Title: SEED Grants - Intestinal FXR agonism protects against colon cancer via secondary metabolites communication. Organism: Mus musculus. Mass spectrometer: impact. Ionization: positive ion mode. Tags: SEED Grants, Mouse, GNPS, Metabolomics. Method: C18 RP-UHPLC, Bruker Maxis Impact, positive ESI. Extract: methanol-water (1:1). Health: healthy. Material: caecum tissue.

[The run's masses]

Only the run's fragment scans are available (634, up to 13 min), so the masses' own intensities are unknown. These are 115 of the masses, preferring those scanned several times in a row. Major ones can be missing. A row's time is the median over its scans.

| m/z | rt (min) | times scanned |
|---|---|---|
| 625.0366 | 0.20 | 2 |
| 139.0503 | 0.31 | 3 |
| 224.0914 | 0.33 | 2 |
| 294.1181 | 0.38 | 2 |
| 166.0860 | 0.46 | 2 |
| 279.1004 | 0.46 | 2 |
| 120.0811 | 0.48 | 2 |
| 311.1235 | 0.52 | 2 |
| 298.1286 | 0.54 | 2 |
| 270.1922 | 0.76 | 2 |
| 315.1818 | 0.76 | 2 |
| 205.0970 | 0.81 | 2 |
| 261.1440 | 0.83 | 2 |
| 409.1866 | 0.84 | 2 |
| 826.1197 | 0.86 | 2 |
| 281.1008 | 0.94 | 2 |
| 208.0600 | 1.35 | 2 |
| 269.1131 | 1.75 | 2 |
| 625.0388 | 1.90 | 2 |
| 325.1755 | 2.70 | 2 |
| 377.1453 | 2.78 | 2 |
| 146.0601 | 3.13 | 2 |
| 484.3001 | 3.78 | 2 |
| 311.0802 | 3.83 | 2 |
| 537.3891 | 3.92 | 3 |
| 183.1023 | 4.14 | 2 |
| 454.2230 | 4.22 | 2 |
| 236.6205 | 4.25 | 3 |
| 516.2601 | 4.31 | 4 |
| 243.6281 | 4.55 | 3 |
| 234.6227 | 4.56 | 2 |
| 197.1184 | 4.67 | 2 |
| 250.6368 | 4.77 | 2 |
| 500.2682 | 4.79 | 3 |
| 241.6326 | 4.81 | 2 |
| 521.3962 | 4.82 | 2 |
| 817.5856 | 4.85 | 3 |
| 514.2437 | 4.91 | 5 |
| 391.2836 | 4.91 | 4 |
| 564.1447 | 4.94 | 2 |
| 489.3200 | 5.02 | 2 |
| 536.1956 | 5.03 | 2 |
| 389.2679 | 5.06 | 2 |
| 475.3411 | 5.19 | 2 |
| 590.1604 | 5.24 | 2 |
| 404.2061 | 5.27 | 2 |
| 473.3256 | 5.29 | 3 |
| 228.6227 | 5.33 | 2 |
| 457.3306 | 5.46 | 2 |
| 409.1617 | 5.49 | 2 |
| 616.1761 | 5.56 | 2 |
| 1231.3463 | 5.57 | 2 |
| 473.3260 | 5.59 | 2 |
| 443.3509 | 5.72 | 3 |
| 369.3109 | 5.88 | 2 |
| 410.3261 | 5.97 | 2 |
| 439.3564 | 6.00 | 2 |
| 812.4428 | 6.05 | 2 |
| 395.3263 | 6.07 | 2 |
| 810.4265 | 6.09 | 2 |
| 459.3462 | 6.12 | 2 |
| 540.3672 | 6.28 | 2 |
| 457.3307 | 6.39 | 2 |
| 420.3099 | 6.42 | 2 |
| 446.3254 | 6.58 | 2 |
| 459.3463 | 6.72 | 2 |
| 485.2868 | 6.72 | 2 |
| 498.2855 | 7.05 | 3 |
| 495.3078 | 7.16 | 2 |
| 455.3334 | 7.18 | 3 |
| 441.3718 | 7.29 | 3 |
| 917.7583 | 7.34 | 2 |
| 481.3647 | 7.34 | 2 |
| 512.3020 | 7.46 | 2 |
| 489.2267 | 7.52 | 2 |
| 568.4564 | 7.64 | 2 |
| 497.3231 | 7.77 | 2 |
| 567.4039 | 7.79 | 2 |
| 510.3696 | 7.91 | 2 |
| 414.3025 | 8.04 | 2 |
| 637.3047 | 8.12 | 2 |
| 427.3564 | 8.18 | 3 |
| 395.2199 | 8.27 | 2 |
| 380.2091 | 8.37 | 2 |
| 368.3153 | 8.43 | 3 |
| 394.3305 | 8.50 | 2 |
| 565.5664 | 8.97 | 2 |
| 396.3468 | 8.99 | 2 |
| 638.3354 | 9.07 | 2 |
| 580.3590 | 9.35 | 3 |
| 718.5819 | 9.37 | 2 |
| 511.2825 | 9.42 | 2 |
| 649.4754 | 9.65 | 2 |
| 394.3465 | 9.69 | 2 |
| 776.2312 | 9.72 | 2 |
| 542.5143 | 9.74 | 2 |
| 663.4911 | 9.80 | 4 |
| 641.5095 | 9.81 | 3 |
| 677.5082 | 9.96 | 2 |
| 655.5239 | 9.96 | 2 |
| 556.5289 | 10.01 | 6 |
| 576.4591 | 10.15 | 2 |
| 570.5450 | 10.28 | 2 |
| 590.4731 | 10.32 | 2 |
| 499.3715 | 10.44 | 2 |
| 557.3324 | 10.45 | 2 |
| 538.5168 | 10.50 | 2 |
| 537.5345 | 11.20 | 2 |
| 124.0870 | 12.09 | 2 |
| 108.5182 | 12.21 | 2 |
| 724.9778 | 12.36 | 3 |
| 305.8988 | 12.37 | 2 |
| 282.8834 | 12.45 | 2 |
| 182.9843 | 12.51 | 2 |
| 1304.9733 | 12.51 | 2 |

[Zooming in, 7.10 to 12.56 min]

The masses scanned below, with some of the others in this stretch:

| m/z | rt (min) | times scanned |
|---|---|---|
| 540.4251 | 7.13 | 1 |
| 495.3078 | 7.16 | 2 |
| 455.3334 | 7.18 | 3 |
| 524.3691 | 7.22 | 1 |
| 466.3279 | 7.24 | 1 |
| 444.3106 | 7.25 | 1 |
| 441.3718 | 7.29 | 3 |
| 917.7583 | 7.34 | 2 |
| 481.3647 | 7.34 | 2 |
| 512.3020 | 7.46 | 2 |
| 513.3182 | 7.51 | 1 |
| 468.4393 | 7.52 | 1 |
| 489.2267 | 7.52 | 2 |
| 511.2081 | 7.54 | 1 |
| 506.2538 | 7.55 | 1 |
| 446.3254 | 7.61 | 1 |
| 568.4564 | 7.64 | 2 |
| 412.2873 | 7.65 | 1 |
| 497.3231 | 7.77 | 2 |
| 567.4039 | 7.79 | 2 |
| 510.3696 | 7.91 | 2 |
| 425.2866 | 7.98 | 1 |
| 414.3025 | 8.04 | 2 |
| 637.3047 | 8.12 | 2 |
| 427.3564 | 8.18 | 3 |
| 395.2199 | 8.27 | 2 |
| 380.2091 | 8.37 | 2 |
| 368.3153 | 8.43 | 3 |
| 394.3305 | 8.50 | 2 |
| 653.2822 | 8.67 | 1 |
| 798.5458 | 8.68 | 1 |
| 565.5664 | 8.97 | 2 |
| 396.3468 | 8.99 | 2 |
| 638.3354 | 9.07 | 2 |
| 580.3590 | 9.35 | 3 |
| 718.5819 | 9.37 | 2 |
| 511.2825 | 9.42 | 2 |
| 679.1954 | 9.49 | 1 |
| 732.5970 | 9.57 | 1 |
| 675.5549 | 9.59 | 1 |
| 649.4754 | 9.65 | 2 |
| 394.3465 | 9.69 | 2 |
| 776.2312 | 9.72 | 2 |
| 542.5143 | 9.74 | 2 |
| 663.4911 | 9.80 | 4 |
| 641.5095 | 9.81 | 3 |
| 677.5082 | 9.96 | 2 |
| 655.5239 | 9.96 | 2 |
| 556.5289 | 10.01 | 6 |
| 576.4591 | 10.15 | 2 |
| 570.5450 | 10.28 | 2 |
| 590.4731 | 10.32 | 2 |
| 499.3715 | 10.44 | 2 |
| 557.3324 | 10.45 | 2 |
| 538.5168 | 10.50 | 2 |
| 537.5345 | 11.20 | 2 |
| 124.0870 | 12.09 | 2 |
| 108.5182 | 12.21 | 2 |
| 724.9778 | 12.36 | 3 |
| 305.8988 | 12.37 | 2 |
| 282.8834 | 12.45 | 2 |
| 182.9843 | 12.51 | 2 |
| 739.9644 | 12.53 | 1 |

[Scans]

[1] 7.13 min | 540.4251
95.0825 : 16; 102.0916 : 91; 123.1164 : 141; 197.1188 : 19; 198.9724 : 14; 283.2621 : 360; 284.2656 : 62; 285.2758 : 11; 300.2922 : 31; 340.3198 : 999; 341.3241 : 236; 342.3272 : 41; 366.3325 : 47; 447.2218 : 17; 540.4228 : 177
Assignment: Ion formula C31H58NO6+; adduct and structure open.

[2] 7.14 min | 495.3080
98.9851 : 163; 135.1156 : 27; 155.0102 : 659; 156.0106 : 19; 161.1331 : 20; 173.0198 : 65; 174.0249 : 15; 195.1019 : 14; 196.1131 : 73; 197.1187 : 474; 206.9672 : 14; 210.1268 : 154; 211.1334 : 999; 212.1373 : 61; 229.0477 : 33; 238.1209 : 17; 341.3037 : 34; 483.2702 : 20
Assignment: Tentatively the lipid LPG O-18:2 (C24H47O8P, [M+H]+). This scan alone may not settle the call.
Peak assignments:
98.9851 H4O4P+
155.0102 C3H8O5P+
211.1334 C12H19O3+

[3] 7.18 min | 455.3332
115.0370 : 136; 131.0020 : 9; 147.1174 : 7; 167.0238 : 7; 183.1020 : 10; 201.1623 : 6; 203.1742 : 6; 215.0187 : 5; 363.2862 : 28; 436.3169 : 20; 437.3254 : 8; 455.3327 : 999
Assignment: Ion C24H48NaO6+, likely [M+Na]+ of C24H48O6; structure open.
Peak assignments:
115.0370 C3H8NaO3+
147.1174 C11H15+
183.1020 C10H15O3+
363.2862 C21H40NaO3+ loss of C3H8O3
437.3254 C24H46NaO5+ loss of H2O
455.3327 precursor

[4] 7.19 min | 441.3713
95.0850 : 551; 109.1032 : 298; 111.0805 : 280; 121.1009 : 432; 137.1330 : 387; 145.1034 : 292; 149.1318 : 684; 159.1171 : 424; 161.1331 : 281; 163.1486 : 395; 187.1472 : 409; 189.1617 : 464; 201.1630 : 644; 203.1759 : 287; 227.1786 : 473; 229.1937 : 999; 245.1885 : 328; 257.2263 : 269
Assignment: [M+H]+ of C30H48O2, probably Soyaspongenol C, CC1(C)C=CC2(C)CCC3(C)C(=CCC4C5(C)CCC(O)C(C)(CO)C5CCC43C)C2C1.

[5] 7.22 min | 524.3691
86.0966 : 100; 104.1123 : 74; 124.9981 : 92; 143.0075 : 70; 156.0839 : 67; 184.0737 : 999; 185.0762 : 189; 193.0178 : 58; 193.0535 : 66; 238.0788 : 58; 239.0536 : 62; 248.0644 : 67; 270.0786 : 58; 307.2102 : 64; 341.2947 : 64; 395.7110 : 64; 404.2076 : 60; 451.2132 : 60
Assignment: Ion formula C26H55NO7P+; adduct and structure open.
Peak assignments:
86.0966 C5H12N+
184.0737 C5H15NO4P+

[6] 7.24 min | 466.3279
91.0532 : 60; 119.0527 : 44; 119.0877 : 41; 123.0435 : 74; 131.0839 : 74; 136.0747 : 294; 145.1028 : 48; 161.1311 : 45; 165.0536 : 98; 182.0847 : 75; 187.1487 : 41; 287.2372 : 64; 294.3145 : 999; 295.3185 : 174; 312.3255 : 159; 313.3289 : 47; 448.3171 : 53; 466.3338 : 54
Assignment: Ion formula C23H49NO6P+; adduct and structure open.

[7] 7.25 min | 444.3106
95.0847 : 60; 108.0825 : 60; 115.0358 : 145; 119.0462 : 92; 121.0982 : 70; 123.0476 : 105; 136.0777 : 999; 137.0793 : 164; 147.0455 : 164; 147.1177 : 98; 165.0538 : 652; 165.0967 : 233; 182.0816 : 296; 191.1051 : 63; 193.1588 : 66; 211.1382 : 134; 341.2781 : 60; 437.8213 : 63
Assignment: Ion formula C27H42NO4+; adduct and structure open.

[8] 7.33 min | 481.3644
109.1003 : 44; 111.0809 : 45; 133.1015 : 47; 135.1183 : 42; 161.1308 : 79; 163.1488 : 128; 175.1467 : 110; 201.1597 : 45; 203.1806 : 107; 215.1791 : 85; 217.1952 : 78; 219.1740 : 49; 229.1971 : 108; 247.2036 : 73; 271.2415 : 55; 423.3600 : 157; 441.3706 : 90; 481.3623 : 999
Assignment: By mass alone: 163.1488 C12H19+, 133.1015 C10H13+, 111.0809 C7H11O+.

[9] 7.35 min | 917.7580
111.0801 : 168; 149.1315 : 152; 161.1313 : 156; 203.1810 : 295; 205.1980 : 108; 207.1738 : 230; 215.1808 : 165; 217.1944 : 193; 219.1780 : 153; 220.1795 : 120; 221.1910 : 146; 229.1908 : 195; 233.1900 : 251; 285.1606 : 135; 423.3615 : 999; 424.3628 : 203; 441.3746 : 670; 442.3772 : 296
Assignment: Tentative composition C60H101O6+. Class: Glycerolipids.
Peak assignments:
111.0801 C7H11O+
207.1738 C14H23O+
217.1944 C16H25+
221.1910 C15H25O+
233.1900 C16H25O+
423.3615 C30H47O+
441.3746 C30H49O2+

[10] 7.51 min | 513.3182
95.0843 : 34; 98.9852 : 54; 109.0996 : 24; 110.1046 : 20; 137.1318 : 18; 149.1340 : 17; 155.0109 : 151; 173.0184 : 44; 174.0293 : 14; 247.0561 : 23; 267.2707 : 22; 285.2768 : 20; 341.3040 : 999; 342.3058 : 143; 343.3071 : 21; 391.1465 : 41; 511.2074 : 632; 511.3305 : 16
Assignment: Probably LPG 18:0, C24H49O9P, as [M+H]+. This scan alone may not settle the call.
Peak assignments:
98.9852 H4O4P+
155.0109 C3H8O5P+
341.3040 C21H41O3+

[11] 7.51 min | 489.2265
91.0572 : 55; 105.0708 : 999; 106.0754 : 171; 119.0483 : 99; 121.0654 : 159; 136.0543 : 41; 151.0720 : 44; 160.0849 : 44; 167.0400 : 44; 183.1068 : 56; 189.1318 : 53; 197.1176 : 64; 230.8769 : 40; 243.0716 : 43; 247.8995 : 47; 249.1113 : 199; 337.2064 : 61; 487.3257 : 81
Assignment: Tentative composition C30H33O6+. This ion alone may not settle the call.
Peak assignments:
105.0708 C8H9+
119.0483 C8H7O+
121.0654 C8H9O+
197.1176 C11H17O3+
249.1113 C14H17O4+

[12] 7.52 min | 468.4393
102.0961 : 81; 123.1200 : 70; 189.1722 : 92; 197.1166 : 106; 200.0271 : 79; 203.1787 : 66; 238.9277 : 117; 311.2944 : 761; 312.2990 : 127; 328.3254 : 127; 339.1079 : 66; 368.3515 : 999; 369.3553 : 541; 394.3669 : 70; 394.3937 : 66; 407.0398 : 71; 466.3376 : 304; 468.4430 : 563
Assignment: Tentative composition C29H58NO3+.
Peak assignments:
197.1166 C11H17O3+
203.1787 C15H23+
311.2944 C20H39O2+
368.3515 C23H46NO2+
394.3669 C25H48NO2+ loss of C4H10O
468.4430 precursor

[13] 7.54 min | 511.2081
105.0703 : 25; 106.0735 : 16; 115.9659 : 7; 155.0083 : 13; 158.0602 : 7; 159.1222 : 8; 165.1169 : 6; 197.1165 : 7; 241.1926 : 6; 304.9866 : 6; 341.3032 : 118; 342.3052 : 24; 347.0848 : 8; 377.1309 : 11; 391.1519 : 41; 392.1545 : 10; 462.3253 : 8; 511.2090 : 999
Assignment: Tentative composition C30H32NaO6+. This ion alone may not settle the call.

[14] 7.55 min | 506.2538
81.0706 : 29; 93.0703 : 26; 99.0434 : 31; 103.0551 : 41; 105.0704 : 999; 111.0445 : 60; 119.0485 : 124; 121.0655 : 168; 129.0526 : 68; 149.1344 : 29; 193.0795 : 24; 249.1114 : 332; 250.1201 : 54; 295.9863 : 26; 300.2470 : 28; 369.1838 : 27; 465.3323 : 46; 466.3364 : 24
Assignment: Tentatively Cc1ccc(C2OCC(C3OC(c4ccc(C)cc4)OC4COC(c5ccc(C)cc5)OC43)O2)cc1 or a related isomer (C30H32O6, [M+NH4]+).
Peak assignments:
103.0551 C8H7+
105.0704 C8H9+
111.0445 C6H7O2+
119.0485 C8H7O+
121.0655 C8H9O+
249.1114 C14H17O4+
Structure candidates for C30H32O6 [M+NH4]+, most likely first:
Cc1ccc(C2OCC(C3OC(c4ccc(C)cc4)OC4COC(c5ccc(C)cc5)OC43)O2)cc1, p=0.19
other, p=0.81

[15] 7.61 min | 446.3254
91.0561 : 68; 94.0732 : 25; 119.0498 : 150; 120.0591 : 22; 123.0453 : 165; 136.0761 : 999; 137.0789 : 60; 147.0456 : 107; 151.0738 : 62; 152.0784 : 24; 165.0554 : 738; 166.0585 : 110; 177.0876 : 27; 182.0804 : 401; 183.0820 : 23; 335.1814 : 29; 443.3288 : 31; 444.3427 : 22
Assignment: Ion formula C27H44NO4+; adduct and structure open. This scan alone may not settle the call.
Peak assignments:
119.0498 C8H7O+
136.0761 C8H10NO+
165.0554 C9H9O3+
182.0804 C9H12NO3+

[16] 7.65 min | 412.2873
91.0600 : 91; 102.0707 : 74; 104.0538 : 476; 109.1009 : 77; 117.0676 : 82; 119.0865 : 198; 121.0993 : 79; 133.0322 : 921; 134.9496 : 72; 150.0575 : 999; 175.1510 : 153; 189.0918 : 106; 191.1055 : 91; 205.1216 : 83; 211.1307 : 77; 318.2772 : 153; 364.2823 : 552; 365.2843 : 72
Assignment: Probably FA 18:2 amide of methionine, C23H41NO3S, as [M+H]+.
Peak assignments:
104.0538 C4H10NS+
109.1009 C8H13+
119.0865 C9H11+
133.0322 C5H9O2S+
150.0575 C5H12NO2S+
175.1510 C10H23S+
189.0918 C12H13O2+
205.1216 C13H17O2+

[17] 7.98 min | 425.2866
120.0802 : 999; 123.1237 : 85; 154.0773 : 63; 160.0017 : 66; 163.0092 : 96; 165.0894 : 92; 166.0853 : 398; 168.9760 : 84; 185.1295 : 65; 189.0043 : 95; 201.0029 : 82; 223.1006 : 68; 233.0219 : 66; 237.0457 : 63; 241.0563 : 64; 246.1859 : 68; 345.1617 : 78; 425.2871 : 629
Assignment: By mass alone: 120.0802 C8H10N+. Possible markers: 120.0802 (phenylalanine immonium).

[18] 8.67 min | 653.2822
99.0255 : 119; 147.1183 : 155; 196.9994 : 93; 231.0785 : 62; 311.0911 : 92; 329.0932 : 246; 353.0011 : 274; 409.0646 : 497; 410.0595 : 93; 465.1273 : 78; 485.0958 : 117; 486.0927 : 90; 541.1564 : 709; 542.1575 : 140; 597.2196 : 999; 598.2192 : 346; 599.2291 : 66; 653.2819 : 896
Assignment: C36H40F3N2O6+ fits the precursor's mass; [M+H]+ of C36H39F3N2O6. Structure not assigned.
Peak assignments:
99.0255 C2H5F2O2+
147.1183 C8H16FO+
311.0911 C18H15O5+
485.0958 C24H16F3N2O6+
541.1564 C28H24F3N2O6+
597.2196 C32H32F3N2O6+ loss of C4H8
653.2819 precursor

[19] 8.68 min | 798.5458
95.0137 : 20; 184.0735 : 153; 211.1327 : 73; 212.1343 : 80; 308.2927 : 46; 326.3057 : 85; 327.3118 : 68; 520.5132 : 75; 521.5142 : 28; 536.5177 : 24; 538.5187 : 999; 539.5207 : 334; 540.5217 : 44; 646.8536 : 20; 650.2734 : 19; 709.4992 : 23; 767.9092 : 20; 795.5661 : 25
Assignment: Ion C40H81NO12P+, likely [M+H]+ of C40H80NO12P; structure open.
Peak assignments:
184.0735 C5H15NO4P+
211.1327 C12H19O3+
326.3057 C20H40NO2+
538.5187 C34H68NO3+

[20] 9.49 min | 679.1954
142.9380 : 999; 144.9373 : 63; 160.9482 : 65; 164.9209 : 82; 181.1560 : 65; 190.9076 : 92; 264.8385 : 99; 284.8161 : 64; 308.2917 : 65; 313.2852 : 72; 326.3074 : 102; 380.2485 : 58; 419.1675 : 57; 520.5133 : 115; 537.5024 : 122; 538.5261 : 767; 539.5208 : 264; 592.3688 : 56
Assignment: Unassigned.

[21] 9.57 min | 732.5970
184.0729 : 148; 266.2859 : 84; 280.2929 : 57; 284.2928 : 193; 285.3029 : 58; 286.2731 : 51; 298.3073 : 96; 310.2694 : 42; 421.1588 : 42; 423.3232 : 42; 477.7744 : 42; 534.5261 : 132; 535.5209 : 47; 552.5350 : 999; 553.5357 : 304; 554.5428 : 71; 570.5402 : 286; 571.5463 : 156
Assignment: Ion C41H82NO9+, likely [M+H]+ of C41H81NO9; structure open. Class: Sphingolipids.
Peak assignments:
286.2731 C17H36NO2+
534.5261 C35H68NO2+
552.5350 C35H70NO3+
571.5463 C39H71O2+

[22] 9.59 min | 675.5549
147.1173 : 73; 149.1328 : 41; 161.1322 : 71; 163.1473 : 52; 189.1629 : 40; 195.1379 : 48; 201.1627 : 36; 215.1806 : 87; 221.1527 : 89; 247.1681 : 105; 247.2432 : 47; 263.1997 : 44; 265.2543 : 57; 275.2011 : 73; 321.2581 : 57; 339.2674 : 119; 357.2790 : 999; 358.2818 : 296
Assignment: Ion formula C42H75O6+; adduct and structure open. Class: Steroids and steroid derivatives.
Peak assignments:
147.1173 C11H15+
149.1328 C11H17+
161.1322 C12H17+
163.1473 C12H19+
189.1629 C14H21+
195.1379 C12H19O2+
263.1997 C17H27O2+
275.2011 C18H27O2+
321.2581 C24H33+
339.2674 C24H35O+
357.2790 C24H37O2+

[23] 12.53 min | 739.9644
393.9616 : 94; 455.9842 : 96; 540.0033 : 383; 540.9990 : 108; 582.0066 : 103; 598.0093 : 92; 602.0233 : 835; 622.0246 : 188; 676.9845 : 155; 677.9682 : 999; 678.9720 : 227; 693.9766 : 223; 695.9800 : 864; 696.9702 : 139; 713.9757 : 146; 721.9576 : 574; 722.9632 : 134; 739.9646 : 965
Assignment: Formula C24H12BrF2N7O14 ([M+H]+), rings plus double bonds: 21. No structure assigned.
Peak assignments:
602.0233 C23H10F2N5O13+
622.0246 C21H10F2N7O14+
695.9800 C23H13BrF2N7O12+ loss of CO2
696.9702 C22H13BrFN7O14+•
721.9576 C24H11BrF2N7O13+ loss of H2O
739.9646 precursor

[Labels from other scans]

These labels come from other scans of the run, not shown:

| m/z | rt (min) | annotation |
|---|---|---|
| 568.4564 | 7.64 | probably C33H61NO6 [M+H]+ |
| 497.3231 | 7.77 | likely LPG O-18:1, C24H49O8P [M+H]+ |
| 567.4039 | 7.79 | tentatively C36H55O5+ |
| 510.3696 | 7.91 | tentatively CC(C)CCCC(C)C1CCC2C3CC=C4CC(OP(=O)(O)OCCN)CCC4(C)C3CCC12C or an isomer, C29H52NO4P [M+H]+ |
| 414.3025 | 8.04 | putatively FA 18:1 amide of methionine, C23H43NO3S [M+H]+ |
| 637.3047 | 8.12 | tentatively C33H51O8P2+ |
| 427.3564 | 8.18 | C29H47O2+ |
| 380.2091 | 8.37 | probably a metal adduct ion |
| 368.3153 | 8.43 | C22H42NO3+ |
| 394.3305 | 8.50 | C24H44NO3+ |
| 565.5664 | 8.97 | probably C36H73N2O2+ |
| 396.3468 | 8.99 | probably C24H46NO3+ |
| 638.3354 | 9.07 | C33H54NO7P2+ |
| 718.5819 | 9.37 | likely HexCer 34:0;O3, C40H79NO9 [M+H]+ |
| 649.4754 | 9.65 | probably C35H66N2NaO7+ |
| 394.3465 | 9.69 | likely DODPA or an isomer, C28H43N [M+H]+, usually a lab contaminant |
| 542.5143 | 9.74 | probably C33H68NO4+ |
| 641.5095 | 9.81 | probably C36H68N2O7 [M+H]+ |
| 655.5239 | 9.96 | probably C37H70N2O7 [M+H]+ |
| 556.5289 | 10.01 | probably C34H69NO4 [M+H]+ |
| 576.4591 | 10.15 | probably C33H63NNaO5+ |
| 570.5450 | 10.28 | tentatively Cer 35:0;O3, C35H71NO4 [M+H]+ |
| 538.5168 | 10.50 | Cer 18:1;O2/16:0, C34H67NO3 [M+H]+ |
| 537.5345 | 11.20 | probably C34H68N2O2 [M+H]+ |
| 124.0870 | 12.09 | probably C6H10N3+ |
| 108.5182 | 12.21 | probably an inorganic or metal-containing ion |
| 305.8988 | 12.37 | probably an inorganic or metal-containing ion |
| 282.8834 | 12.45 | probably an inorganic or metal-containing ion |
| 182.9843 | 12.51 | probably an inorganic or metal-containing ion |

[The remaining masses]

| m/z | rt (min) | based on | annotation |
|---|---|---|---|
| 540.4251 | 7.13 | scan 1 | probably C31H58NO6+ |
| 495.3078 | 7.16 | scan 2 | tentatively LPG O-18:2, C24H47O8P [M+H]+ |
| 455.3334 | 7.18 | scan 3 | probably C24H48O6 [M+Na]+ |
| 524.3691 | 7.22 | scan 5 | C26H55NO7P+ |
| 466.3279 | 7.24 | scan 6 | probably C23H49NO6P+ |
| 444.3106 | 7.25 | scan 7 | probably C27H42NO4+ |
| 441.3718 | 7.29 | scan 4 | likely Soyaspongenol C, C30H48O2 [M+H]+ |
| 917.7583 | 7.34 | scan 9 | tentatively C60H101O6+ |
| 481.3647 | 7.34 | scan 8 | unknown |
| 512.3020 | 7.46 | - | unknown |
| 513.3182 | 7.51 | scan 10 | likely LPG 18:0, C24H49O9P [M+H]+ |
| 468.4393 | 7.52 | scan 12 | tentatively C29H58NO3+ |
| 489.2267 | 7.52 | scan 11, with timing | probably [M+H]+ of the molecule that gives 506.2538 (C30H32O6), usually a lab contaminant |
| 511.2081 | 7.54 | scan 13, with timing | probably [M+Na]+ of the molecule that gives 506.2538 (C30H32O6), usually a lab contaminant |
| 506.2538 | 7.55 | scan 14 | tentatively Cc1ccc(C2OCC(C3OC(c4ccc(C)cc4)OC4COC(c5ccc(C)cc5)OC43)O2)cc1 or an isomer, C30H32O6 [M+NH4]+, usually a lab contaminant |
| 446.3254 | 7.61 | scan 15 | probably C27H44NO4+ |
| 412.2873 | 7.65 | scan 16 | likely FA 18:2 amide of methionine, C23H41NO3S [M+H]+ |
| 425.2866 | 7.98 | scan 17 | unknown |
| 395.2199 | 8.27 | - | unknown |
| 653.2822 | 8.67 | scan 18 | probably C36H39F3N2O6 [M+H]+ |
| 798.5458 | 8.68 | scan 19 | probably C40H80NO12P [M+H]+ |
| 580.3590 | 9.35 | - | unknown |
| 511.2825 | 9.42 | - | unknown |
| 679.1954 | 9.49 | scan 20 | unknown |
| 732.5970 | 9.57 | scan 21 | probably C41H81NO9 [M+H]+ |
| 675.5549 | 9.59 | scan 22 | C42H75O6+ |
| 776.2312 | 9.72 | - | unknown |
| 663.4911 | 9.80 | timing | probably [M+Na]+ of the molecule that gives 641.5095 (C36H68N2O7) |
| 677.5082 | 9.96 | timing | probably [M+Na]+ of the molecule that gives 655.5239 (C37H70N2O7) |
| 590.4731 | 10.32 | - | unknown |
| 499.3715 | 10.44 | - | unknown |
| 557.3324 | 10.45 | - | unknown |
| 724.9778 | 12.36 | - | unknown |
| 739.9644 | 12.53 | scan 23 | probably C24H12BrF2N7O14 [M+H]+ |

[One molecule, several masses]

- At 7.55 min, 3 masses probably come from one molecule, tentatively Cc1ccc(C2OCC(C3OC(c4ccc(C)cc4)OC4COC(c5ccc(C)cc5)OC43)O2)cc1 or an isomer (C30H32O6), usually a lab contaminant: 506.2538 [M+NH4]+, 489.2267 [M+H]+ and 511.2081 [M+Na]+.
- At 9.81 min, 2 masses probably come from one molecule, C36H68N2O7: 641.5095 [M+H]+ and 663.4911 [M+Na]+.
- At 9.96 min, 2 masses probably come from one molecule, C37H70N2O7: 655.5239 [M+H]+ and 677.5082 [M+Na]+.